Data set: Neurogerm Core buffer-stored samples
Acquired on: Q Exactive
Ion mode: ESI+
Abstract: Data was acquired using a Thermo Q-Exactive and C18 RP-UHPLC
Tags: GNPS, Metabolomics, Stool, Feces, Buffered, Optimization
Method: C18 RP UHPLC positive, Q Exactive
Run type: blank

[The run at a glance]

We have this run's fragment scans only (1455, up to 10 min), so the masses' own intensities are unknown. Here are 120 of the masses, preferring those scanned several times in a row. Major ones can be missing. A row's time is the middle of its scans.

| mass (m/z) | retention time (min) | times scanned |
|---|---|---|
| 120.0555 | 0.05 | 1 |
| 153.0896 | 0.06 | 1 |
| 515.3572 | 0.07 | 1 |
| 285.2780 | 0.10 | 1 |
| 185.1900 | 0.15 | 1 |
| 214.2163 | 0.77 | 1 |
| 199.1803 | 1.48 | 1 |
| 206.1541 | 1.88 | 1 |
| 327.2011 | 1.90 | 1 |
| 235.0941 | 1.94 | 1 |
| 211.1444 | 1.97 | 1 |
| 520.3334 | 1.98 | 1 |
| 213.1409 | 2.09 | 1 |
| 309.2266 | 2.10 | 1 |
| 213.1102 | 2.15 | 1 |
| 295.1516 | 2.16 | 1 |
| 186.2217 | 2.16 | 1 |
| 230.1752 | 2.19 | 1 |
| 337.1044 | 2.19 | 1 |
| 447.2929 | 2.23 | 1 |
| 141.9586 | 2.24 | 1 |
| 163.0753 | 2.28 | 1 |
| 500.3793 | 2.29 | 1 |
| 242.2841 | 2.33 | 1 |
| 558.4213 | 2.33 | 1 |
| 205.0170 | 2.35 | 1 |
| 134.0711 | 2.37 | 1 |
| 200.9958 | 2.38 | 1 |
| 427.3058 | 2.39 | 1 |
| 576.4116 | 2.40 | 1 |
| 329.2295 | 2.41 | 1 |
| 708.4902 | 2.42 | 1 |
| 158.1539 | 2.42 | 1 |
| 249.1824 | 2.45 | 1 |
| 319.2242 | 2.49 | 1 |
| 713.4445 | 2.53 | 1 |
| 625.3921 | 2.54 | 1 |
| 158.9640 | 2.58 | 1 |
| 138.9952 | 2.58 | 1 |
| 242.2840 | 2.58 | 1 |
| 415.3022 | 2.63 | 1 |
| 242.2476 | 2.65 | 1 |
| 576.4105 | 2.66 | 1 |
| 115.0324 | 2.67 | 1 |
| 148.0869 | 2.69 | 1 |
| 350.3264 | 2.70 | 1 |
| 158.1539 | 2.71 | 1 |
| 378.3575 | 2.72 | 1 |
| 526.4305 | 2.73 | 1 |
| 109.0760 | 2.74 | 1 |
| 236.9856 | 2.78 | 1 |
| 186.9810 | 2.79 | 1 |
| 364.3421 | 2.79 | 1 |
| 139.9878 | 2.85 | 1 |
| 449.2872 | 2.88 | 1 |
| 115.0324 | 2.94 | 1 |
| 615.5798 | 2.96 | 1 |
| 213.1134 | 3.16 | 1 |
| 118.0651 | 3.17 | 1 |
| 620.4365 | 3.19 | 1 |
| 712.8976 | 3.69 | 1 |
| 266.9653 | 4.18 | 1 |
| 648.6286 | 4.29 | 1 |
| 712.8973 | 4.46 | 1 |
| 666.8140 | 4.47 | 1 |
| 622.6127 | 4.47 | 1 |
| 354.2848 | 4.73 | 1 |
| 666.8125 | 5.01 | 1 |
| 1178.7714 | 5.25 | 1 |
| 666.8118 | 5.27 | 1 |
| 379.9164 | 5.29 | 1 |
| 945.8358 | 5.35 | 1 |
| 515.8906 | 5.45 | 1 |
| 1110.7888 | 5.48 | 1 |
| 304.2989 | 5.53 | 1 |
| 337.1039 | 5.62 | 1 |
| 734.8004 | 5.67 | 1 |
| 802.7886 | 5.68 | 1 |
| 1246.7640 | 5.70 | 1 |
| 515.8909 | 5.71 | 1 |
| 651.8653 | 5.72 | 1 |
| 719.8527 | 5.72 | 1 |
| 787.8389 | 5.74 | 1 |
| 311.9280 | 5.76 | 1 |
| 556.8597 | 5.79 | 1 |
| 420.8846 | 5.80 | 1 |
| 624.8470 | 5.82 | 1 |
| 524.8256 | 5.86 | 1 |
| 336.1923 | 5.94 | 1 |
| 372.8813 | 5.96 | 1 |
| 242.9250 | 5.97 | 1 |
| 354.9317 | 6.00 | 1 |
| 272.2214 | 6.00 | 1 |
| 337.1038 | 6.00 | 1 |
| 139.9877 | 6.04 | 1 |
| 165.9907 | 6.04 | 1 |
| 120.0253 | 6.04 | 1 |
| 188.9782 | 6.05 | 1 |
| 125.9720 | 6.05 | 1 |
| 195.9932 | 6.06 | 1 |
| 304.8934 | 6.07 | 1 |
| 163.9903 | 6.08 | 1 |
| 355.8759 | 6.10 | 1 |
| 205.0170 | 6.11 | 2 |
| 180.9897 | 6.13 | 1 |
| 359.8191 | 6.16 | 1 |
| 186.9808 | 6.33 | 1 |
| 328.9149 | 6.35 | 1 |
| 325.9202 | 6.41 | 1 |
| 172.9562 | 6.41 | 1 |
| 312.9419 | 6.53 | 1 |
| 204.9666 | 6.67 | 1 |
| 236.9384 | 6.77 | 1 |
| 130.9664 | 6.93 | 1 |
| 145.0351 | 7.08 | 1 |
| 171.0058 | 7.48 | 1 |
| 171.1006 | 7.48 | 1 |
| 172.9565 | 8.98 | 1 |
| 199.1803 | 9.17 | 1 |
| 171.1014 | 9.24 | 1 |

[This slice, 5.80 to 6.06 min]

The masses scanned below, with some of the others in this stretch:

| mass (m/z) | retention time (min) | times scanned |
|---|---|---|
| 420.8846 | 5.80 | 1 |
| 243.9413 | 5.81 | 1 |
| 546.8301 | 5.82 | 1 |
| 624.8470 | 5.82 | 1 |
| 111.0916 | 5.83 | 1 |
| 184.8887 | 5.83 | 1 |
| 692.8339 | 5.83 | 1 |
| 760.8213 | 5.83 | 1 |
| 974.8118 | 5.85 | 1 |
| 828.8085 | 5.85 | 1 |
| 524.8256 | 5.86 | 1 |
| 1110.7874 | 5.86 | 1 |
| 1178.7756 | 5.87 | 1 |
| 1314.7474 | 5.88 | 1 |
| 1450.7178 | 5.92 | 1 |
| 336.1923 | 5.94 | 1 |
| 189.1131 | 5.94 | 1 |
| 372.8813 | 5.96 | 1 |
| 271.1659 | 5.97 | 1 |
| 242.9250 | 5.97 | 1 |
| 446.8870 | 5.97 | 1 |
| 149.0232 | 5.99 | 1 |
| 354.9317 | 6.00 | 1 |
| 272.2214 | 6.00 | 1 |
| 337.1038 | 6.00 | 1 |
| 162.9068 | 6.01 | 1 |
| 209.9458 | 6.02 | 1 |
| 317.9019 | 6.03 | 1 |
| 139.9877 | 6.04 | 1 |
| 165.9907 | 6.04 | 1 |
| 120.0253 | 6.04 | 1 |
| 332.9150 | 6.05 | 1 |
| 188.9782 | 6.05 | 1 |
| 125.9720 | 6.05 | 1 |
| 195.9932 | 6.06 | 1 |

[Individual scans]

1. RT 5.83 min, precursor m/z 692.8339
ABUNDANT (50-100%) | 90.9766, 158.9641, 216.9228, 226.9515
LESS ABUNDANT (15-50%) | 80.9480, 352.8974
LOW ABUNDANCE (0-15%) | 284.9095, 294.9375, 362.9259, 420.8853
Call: Reads as inorganic or metal-containing ion. Estimated probability 0.80.

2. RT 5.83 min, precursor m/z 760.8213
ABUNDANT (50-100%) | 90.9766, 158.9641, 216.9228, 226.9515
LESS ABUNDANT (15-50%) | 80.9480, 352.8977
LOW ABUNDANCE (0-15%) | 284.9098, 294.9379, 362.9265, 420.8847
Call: Probably not a sample metabolite as such: salt cluster ion, C10H10O20ClNa12+. Estimated probability 0.74.

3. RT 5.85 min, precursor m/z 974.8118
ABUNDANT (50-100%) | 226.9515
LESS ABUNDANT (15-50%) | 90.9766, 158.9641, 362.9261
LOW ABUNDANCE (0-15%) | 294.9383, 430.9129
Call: Reads as salt cluster ion. Estimated probability 0.88.

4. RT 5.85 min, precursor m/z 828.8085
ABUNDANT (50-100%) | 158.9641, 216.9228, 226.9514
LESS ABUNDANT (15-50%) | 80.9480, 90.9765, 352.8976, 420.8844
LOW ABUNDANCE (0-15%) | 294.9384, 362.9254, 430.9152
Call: Probably not a sample metabolite as such: salt cluster ion, C11H11O22ClNa13+. Estimated probability 0.81.

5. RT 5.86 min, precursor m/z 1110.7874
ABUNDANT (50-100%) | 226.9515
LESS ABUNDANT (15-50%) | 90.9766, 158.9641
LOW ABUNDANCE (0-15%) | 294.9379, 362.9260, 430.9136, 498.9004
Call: Reads as salt cluster ion. Estimated probability 0.89.

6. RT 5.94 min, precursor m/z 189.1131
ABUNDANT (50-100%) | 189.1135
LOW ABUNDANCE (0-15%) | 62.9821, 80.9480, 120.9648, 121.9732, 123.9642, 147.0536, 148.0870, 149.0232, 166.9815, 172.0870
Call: Tentative composition C10H13N4+. This spectrum alone may not be enough to confirm it.

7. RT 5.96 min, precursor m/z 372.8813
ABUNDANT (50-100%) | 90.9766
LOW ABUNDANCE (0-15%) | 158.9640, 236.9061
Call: Reads as inorganic or metal-containing ion. Estimated probability 0.80.

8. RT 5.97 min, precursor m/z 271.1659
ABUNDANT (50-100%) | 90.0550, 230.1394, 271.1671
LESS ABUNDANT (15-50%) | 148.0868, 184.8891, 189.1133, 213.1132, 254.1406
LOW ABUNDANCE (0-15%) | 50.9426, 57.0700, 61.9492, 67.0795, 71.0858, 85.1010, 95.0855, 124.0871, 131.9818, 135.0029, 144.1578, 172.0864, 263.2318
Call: Tentative composition C14H19N6+. This ion alone may not settle the call. Estimated probability 0.86.
Peak assignments: 85.1010 C6H13+ loss of C8H6N6; 95.0855 C7H11+ loss of C7H8N6; 124.0871 C6H10N3+ loss of C8H9N3; 148.0868 C8H10N3+ loss of C6H9N3; 172.0864 C10H10N3+ loss of C4H9N3; 189.1133 C10H13N4+ loss of C4H6N2; 213.1132 C12H13N4+ loss of C2H6N2; 230.1394 C12H16N5+ loss of C2H3N; 254.1406 C14H16N5+ loss of NH3; 271.1671 C14H19N6+ (precursor)

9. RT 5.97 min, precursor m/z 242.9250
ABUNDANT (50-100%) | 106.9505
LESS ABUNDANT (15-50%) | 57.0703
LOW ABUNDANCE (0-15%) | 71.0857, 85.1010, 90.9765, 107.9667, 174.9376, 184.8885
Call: Reads as inorganic or metal-containing ion. Estimated probability 0.80.

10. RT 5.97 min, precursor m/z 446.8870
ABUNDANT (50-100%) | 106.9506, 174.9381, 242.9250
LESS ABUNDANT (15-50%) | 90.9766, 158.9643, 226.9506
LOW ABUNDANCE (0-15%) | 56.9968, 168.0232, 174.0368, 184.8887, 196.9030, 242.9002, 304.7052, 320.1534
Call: Reads as inorganic or metal-containing ion. Estimated probability 0.80.

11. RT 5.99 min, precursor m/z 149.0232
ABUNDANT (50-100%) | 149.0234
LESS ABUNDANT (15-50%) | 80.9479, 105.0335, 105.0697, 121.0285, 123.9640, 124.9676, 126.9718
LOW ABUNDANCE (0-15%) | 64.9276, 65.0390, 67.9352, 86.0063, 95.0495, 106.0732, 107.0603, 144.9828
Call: Tentative composition C8H5O3+.

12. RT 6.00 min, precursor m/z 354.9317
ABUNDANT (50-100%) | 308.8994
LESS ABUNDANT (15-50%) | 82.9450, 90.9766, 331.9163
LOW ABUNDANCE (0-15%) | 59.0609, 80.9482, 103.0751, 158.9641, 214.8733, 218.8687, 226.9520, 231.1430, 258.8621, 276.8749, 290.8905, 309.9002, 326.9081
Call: Reads as inorganic or metal-containing ion. Estimated probability 0.80.

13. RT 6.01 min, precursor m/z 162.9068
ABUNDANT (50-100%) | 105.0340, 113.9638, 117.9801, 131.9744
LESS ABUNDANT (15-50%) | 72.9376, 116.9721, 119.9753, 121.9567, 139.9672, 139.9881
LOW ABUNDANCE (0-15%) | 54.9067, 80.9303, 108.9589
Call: Reads as inorganic or metal-containing ion. Estimated probability 0.65.

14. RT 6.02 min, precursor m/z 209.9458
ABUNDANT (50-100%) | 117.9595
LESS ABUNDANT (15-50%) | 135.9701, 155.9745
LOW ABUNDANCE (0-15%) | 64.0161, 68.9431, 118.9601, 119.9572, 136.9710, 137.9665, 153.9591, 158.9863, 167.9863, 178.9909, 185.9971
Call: Reads as inorganic or metal-containing ion. Estimated probability 0.80.

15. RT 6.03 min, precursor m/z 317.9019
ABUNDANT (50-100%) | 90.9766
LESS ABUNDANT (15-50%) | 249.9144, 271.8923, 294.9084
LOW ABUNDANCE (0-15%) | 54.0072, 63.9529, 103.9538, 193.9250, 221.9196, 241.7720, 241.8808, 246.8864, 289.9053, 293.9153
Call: Reads as inorganic or metal-containing ion. Estimated probability 0.80.

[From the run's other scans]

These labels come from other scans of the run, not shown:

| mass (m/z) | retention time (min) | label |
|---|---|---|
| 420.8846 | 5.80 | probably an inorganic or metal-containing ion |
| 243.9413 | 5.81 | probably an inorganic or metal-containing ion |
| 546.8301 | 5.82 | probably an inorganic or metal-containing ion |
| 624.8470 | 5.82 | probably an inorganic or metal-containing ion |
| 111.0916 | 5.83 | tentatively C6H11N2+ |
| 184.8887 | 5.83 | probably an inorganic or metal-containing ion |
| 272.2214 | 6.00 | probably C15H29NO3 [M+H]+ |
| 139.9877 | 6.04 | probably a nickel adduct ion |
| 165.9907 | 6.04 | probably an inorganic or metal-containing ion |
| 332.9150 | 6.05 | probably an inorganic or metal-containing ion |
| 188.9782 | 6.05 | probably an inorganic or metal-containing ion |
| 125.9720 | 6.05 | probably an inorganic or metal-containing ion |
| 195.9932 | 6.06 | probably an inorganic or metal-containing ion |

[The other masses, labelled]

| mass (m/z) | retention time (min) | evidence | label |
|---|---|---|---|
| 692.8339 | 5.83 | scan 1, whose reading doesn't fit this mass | unlabelled |
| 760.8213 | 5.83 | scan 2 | probably a salt cluster ion |
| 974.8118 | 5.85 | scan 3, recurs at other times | probably a salt cluster ion (perhaps background, or a peak's tail) |
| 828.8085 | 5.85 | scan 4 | probably a salt cluster ion |
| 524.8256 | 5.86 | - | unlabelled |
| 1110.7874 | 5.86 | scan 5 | probably a salt cluster ion |
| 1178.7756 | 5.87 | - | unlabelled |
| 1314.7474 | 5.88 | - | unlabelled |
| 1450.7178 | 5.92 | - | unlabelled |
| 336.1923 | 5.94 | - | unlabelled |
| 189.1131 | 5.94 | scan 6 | tentatively C10H13N4+ |
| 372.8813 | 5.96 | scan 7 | probably an inorganic or metal-containing ion |
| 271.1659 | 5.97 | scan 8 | tentatively C14H19N6+ |
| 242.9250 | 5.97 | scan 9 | probably an inorganic or metal-containing ion |
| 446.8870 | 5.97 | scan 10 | probably an inorganic or metal-containing ion |
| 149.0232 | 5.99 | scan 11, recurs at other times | tentatively C8H5O3+ (perhaps background, or a peak's tail) |
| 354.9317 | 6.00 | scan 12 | probably an inorganic or metal-containing ion |
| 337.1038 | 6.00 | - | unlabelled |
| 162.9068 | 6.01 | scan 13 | probably an inorganic or metal-containing ion |
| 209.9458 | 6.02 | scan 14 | probably an inorganic or metal-containing ion |
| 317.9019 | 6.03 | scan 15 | probably an inorganic or metal-containing ion |
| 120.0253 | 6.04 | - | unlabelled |